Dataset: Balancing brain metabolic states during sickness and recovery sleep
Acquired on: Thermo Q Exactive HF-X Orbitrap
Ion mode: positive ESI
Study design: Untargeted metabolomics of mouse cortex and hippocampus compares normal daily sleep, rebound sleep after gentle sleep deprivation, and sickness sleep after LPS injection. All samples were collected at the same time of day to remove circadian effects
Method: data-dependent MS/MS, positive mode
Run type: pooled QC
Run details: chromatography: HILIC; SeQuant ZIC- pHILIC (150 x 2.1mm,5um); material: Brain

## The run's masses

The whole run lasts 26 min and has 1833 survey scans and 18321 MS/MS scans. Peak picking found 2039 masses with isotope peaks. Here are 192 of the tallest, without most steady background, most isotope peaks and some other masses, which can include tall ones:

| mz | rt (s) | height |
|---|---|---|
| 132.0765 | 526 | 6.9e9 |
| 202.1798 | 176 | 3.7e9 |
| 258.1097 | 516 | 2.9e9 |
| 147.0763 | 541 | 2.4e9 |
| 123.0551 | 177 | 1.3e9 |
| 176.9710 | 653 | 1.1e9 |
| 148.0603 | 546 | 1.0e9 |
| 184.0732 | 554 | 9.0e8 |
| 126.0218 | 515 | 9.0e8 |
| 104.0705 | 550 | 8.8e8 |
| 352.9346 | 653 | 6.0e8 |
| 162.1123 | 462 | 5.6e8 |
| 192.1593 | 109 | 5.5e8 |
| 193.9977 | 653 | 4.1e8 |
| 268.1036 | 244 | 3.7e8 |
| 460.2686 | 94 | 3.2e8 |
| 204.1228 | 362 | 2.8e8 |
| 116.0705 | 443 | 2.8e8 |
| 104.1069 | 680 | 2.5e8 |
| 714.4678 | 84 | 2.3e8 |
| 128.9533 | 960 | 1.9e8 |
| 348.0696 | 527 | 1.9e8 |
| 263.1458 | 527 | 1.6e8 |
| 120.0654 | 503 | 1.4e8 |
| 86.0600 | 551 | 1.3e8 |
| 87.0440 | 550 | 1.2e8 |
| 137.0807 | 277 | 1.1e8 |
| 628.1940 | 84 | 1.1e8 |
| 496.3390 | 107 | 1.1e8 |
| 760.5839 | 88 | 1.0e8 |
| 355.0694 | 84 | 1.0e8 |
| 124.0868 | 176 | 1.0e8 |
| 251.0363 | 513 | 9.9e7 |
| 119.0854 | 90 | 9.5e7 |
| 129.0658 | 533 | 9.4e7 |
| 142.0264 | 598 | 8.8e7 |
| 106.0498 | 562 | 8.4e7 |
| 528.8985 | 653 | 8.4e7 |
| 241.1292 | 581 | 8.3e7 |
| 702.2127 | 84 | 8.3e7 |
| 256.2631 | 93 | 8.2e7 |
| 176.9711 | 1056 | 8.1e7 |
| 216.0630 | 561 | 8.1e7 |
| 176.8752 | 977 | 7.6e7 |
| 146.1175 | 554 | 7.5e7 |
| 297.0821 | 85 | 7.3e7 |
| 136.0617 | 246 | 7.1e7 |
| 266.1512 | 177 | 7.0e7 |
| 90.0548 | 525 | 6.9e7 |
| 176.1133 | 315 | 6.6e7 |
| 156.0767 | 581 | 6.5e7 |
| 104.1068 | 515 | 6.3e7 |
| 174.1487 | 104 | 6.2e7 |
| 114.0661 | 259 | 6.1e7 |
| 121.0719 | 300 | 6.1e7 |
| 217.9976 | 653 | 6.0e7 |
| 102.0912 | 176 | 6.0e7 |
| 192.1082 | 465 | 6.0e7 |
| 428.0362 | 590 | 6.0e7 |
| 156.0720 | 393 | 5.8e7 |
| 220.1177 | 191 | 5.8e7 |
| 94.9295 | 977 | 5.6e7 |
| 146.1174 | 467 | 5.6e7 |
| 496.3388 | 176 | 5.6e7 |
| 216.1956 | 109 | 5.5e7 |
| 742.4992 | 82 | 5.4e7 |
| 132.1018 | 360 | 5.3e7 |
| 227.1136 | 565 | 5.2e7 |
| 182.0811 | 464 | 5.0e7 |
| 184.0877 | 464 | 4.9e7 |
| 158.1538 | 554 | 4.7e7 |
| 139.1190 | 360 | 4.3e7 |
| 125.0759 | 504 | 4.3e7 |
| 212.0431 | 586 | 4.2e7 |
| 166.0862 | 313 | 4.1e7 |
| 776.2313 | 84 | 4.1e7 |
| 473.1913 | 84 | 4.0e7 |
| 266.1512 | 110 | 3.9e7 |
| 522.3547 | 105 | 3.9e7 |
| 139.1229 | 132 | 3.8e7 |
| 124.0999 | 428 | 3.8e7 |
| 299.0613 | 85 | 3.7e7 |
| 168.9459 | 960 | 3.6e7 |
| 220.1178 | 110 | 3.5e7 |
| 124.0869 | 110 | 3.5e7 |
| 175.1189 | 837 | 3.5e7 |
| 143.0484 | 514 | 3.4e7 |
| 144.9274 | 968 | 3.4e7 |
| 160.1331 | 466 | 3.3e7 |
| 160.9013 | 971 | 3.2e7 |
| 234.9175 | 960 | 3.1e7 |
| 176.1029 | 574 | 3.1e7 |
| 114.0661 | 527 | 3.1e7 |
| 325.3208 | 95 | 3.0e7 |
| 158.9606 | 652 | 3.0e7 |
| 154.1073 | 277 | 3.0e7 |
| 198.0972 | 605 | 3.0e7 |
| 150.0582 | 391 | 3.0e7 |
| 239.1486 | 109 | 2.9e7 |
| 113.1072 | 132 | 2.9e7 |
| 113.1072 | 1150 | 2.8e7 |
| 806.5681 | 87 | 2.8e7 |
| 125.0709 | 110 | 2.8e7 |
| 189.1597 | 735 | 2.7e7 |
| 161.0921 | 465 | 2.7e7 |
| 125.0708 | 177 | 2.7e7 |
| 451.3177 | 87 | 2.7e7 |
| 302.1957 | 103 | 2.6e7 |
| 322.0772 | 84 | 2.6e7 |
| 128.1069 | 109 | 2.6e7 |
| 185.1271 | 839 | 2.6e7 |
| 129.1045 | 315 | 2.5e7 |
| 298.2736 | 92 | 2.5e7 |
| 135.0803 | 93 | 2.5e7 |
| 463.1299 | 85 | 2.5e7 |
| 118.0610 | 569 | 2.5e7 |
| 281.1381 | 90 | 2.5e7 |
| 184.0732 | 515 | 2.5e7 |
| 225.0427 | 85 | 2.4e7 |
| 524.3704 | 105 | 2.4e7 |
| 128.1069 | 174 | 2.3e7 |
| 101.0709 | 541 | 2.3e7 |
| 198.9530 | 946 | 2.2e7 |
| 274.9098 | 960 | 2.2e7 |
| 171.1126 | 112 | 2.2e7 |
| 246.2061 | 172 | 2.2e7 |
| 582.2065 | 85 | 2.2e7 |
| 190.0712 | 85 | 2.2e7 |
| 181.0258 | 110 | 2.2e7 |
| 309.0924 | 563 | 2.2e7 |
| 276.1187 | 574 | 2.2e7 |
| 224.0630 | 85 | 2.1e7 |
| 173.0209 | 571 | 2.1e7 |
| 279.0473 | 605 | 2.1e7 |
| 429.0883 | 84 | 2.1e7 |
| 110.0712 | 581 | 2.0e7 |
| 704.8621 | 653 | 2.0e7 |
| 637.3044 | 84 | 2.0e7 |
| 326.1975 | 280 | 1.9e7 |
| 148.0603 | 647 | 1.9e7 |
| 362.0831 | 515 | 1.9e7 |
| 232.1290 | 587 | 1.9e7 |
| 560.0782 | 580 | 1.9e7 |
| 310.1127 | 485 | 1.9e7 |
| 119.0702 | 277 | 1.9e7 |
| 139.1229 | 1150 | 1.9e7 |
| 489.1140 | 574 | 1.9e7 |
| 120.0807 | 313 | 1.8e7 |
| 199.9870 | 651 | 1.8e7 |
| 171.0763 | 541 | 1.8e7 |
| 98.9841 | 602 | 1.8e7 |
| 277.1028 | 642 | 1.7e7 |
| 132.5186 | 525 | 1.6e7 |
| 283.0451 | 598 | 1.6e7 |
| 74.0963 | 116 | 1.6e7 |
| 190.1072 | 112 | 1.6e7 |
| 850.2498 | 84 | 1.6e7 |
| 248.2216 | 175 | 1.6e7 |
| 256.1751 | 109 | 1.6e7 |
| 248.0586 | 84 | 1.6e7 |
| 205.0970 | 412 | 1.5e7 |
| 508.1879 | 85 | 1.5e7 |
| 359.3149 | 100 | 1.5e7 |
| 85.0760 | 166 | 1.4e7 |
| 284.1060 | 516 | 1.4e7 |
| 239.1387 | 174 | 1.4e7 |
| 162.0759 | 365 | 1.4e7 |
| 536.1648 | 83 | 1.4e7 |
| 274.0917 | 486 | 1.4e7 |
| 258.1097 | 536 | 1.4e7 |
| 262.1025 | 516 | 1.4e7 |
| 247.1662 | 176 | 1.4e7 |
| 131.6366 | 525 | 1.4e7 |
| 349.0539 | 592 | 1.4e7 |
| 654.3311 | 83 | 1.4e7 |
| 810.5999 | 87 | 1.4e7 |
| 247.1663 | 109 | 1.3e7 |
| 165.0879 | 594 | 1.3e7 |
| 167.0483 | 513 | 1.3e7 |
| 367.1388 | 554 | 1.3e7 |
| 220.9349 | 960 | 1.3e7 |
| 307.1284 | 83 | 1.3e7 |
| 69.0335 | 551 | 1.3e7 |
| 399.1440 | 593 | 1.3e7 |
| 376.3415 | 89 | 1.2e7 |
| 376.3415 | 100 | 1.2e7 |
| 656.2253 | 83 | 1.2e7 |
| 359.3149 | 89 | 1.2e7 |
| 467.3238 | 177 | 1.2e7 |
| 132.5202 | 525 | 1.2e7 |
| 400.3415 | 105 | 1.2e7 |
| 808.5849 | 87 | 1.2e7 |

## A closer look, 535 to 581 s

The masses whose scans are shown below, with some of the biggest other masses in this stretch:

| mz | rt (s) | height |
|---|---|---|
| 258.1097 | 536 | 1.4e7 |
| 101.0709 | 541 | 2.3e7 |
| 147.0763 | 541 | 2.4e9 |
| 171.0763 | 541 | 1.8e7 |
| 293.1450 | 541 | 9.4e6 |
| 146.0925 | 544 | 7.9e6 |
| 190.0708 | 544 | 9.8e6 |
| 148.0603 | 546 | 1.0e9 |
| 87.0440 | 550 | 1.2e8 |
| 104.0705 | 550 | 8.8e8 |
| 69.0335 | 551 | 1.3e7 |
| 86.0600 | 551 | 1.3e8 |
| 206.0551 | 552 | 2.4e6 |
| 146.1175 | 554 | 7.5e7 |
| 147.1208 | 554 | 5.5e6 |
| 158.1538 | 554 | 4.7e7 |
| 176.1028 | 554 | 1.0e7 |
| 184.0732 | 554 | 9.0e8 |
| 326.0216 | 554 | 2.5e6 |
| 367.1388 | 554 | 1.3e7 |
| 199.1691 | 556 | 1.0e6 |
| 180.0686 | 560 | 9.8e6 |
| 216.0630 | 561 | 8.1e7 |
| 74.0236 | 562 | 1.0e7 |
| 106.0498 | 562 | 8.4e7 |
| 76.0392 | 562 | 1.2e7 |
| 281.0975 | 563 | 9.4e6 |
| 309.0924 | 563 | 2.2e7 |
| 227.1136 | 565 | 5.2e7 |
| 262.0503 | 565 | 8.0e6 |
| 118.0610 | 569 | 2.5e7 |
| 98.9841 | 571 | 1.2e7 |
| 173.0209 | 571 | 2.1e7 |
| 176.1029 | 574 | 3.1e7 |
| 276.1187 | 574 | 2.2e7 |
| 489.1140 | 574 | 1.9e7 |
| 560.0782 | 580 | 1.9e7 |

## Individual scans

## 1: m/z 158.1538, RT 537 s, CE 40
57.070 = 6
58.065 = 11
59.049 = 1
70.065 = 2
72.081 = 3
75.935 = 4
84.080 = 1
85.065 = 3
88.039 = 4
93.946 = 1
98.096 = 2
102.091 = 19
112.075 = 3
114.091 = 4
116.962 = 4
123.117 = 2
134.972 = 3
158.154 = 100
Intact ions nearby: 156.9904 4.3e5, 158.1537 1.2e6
Likely formula C9H19NO ([M+H]+, ion C9H20NO+). (p = 0.71).
Peaks: 57.070 C4H9+ loss of C5H11NO; 58.065 C3H8N+ loss of C6H12O; 59.049 C3H7O+ loss of C6H13N; 70.065 C4H8N+ loss of C5H12O; 72.081 C4H10N+ loss of C5H10O; 84.080 C5H10N+ loss of C4H10O; 85.065 C5H9O+ loss of C4H11N; 98.096 C6H12N+ loss of C3H8O; 102.091 C5H12NO+ loss of C4H8; 114.091 C6H12NO+ loss of C3H8; 123.117 C9H15+ loss of H2O + NH3; 158.154 precursor

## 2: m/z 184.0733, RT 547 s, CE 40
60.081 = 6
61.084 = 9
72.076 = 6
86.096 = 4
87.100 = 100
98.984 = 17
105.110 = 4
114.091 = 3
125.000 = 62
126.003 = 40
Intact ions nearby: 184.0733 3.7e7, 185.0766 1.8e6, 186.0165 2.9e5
Ion formula C7H15KNO2+; adduct and structure open. This ion alone may not settle the call. Much of the strong signal is not assigned to this ion.

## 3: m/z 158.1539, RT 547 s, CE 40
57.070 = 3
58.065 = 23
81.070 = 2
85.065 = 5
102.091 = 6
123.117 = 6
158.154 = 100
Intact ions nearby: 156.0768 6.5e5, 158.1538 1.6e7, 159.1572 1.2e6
[M+H]+ of C9H19NO; best candidate, uncertain: 2,2,6,6-Tetramethyl-4-piperidinol, CC1(C)CC(O)CC(C)(C)N1. (p = 0.55).
Chance of each structure for C9H19NO [M+H]+: 2,2,6,6-Tetramethyl-4-piperidinol, CC1(C)CC(O)CC(C)(C)N1 (55%); none of these (45%)
Peaks: 57.070 C4H9+ loss of C5H11NO; 58.065 C3H8N+ loss of C6H12O; 81.070 C6H9+; 85.065 C5H9O+ loss of C4H11N; 102.091 C5H12NO+ loss of C4H8; 123.117 C9H15+ loss of H2O + NH3; 158.154 precursor

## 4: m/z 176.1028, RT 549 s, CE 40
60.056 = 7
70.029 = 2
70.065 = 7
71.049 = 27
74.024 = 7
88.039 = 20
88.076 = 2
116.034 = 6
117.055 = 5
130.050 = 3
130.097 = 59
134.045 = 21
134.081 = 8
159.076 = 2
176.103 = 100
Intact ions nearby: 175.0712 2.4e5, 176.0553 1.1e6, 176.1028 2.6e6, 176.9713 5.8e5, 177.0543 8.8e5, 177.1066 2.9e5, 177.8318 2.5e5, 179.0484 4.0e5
[M+H]+ of C6H13N3O3; best candidate, uncertain: 5-Guanidino-2-hydroxypentanoic acid, N=C(N)NCCCC(O)C(=O)O. (p = 0.52).
Chance of each structure for C6H13N3O3 [M+H]+: 5-Guanidino-2-hydroxypentanoic acid, N=C(N)NCCCC(O)C(=O)O (52%); none of these (48%)
Peaks: 70.065 C4H8N+ loss of C2H6N2O3; 71.049 C4H7O+ loss of C2H7N3O2; 74.024 C2H4NO2+ loss of C4H10N2O; 88.039 C3H6NO2+ loss of C3H8N2O; 116.034 C4H6NO3+ loss of C2H8N2; 117.055 C5H9O3+ loss of CH5N3; 130.050 C5H8NO3+ loss of CH6N2; 130.097 C5H12N3O+ loss of CH2O2; 134.081 C5H12NO3+ loss of CH2N2; 159.076 C6H11N2O3+ loss of NH3; 176.103 precursor

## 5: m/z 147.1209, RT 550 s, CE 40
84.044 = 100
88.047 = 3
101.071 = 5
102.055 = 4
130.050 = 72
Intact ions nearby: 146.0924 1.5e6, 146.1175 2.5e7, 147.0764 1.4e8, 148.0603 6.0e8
Ion formula C7H16NO2+; adduct and structure open. The selected precursor is its M+1 isotope peak. (p = 0.94) The spectrum may be mixed.

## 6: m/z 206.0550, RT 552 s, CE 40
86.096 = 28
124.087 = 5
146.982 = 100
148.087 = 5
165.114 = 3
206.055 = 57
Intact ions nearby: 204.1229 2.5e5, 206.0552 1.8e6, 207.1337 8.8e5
Likely Phosphocholine, C[N+](C)(C)CCOP(=O)([O-])O (C5H14NO4P, [M+Na]+). (p = 0.88). Likely class: Organic phosphoric acids and derivatives.
Chance of each structure for C5H14NO4P [M+Na]+: Phosphocholine, C[N+](C)(C)CCOP(=O)([O-])O (88%); none of these (12%)
Peaks: 86.096 C5H12N+ loss of H2NaO4P; 146.982 C2H5NaO4P+ loss of C3H9N; 206.055 precursor

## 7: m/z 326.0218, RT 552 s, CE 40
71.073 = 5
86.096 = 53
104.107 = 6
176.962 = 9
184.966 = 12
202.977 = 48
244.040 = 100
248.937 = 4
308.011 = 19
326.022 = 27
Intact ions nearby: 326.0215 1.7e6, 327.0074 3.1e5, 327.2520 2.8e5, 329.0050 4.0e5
Neutral losses: H2O to 308.011. Low-mass fragments fit 104.107 C5H14NO+, 86.096 C5H12N+.

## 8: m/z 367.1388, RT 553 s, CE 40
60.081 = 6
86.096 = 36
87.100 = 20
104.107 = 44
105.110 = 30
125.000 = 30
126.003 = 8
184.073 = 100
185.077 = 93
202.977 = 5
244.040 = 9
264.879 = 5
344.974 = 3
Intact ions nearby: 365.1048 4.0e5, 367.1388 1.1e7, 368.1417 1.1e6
Elutes with scan 6, and together they fit one molecule, C5H14NO4P, as [M+Na]+ there and [2M+H]+ here. The ion is then C10H29N2O8P2+.
Peaks: 60.081 C3H10N+; 86.096 C5H12N+; 104.107 C5H14NO+; 125.000 C2H6O4P+; 184.073 C5H15NO4P+ loss of C5H14NO4P

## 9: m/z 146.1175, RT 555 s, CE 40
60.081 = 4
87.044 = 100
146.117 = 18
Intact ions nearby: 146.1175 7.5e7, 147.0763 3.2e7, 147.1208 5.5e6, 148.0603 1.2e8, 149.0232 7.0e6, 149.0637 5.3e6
Tentatively Acetylcholine, CC(=O)OCC[N+](C)(C)C or a related isomer (C7H16NO2, [M]+). (p = 0.53).
Chance of each structure for C7H16NO2 [M]+: Acetylcholine, CC(=O)OCC[N+](C)(C)C (36%); Deoxycarnitine, C[N+](C)(C)CCCC(=O)O (5%); none of these (59%)
Peaks: 60.081 C3H10N+ loss of C4H6O2; 87.044 C4H7O2+ loss of C3H9N; 146.117 precursor

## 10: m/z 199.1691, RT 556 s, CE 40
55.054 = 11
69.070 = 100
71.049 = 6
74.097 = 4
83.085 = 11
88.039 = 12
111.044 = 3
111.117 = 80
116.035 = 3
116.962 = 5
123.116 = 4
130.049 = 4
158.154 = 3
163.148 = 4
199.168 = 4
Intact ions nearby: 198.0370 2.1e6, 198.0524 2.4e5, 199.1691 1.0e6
Ion formula C12H23O2+; adduct and structure open. (p = 0.96).
Peaks: 55.054 C4H7+ loss of C8H16O2; 69.070 C5H9+ loss of C7H14O2; 71.049 C4H7O+ loss of C8H16O; 83.085 C6H11+ loss of C6H12O2; 111.117 C8H15+ loss of C4H8O2; 199.168 precursor

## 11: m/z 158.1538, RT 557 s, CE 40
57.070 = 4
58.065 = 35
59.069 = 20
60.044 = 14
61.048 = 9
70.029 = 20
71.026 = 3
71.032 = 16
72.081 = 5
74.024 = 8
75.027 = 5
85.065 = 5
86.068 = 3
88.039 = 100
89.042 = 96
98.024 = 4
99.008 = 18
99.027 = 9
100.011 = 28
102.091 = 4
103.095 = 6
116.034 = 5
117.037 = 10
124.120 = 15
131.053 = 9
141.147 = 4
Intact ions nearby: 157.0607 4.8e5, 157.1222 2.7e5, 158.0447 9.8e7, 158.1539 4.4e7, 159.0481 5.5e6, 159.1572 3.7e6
Tentative composition C9H20NO+. Much of the strong signal is not assigned to this ion. The spectrum may be mixed.

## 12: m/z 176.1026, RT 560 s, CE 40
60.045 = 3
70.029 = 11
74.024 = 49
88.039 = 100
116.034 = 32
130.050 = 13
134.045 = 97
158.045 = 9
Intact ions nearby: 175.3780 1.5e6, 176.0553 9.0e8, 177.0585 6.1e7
Likely formula C6H13N3O3 ([M+H]+, ion C6H14N3O3+). (p = 0.83) The spectrum may be mixed.
Chance of each structure for C6H13N3O3 [M+H]+: 5-Guanidino-2-hydroxypentanoic acid, N=C(N)NCCCC(O)C(=O)O (41%); none of these (59%)
Peaks: 70.029 C3H4NO+ loss of C3H10N2O2; 74.024 C2H4NO2+ loss of C4H10N2O; 88.039 C3H6NO2+ loss of C3H8N2O; 116.034 C4H6NO3+ loss of C2H8N2; 130.050 C5H8NO3+ loss of CH6N2

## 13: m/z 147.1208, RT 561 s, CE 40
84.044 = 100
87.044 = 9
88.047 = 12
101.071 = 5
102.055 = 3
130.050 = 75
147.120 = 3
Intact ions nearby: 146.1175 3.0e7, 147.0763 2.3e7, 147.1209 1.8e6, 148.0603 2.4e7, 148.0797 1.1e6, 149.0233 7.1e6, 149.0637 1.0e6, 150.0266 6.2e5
Ion formula C7H16NO2+; adduct and structure open. The selected precursor is its M+1 isotope peak. (p = 0.98) The spectrum may be mixed.

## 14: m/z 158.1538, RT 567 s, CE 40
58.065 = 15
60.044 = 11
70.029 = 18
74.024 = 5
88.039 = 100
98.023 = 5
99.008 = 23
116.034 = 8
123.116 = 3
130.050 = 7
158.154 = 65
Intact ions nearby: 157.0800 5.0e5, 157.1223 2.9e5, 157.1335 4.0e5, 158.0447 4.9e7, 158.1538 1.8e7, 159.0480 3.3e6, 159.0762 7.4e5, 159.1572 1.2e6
Likely formula C9H19NO ([M+H]+, ion C9H20NO+). Much of the strong signal is not assigned to this ion. The spectrum may be mixed.

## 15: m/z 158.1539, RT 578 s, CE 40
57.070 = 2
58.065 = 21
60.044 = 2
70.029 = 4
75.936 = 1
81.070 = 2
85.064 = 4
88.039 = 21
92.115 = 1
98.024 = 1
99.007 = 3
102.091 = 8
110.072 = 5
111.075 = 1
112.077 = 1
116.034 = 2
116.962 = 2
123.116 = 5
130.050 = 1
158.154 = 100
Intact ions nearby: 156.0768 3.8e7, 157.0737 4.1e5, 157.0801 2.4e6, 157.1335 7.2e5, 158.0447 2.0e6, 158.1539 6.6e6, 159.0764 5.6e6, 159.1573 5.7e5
[M+H]+ of C9H19NO; best candidate, uncertain: 2,2,6,6-Tetramethyl-4-piperidinol, CC1(C)CC(O)CC(C)(C)N1. (p = 0.66).
Chance of each structure for C9H19NO [M+H]+: 2,2,6,6-Tetramethyl-4-piperidinol, CC1(C)CC(O)CC(C)(C)N1 (66%); none of these (34%)
Peaks: 57.070 C4H9+ loss of C5H11NO; 58.065 C3H8N+ loss of C6H12O; 60.044 C2H6NO+ loss of C7H14; 81.070 C6H9+; 85.064 C5H9O+ loss of C4H11N; 102.091 C5H12NO+ loss of C4H8; 123.116 C9H15+ loss of H2O + NH3; 158.154 precursor

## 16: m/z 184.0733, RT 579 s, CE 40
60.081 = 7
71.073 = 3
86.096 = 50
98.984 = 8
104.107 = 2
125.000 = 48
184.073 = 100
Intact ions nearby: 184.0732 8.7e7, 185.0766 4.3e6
This mass peaks at the same time as that of scan 6, and together they fit one molecule, C5H14NO4P, as [M+Na]+ there and [M+H]+ here. So this ion is probably C5H15NO4P+.
Peaks: 60.081 C3H10N+ loss of C2H5O4P; 86.096 C5H12N+ loss of H3PO4; 98.984 H4O4P+ loss of C5H11N; 104.107 C5H14NO+ loss of HPO3; 125.000 C2H6O4P+ loss of C3H9N; 184.073 precursor

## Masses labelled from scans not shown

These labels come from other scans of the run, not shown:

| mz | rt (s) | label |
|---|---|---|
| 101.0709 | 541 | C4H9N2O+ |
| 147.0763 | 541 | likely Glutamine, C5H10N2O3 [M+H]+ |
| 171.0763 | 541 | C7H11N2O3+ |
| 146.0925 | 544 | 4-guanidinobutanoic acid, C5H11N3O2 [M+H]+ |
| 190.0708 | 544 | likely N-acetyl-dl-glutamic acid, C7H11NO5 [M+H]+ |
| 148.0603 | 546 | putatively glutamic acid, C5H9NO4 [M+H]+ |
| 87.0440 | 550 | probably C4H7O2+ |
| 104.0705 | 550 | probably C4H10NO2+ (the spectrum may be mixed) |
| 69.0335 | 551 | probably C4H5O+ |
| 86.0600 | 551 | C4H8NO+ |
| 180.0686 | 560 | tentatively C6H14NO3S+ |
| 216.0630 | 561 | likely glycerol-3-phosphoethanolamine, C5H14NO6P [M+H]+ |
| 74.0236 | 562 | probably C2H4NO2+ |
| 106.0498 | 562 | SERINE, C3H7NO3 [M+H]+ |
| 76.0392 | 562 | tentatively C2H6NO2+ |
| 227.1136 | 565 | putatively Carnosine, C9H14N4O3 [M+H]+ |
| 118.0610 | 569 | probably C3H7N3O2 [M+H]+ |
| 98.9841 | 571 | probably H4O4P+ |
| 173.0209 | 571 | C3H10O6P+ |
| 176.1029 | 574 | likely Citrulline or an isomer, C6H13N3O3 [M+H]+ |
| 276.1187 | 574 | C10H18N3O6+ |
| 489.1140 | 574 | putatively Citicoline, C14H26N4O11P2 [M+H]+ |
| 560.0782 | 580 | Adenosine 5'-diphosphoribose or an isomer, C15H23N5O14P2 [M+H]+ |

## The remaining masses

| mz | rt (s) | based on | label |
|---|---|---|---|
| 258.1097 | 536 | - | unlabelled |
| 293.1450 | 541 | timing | probably [2M+H]+ of the molecule that gives 147.0763 (likely Glutamine) |
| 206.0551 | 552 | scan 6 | likely Phosphocholine, C5H14NO4P [M+Na]+ |
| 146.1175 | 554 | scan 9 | tentatively Acetylcholine or an isomer, C7H16NO2 [M]+ |
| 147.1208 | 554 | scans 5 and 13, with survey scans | probably an isotope peak of 146.1175 |
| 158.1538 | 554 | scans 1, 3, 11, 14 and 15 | tentatively 2,2,6,6-Tetramethyl-4-piperidinol, C9H19NO [M+H]+, usually a lab contaminant |
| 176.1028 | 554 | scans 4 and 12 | tentatively 5-Guanidino-2-hydroxypentanoic acid, C6H13N3O3 [M+H]+ |
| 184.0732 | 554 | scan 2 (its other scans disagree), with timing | probably C7H15KNO2+ (the spectrum may be mixed), though it may just be [M+H]+ of the molecule that gives 206.0551 (likely Phosphocholine) |
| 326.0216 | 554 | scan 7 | unlabelled |
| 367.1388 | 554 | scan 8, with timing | probably [2M+H]+ of the molecule that gives 206.0551 (likely Phosphocholine) |
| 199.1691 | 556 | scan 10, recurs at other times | C12H23O2+ (perhaps background, or a peak's tail) |
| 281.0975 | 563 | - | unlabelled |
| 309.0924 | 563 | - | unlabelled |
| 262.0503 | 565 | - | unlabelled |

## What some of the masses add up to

- At 541 s, 2 masses probably come from one molecule, likely Glutamine (C5H10N2O3): 147.0763 [M+H]+ and 293.1450 [2M+H]+.
- At 552 s, 2 masses probably come from one molecule, likely Phosphocholine (C5H14NO4P): 206.0551 [M+Na]+ and 367.1388 [2M+H]+.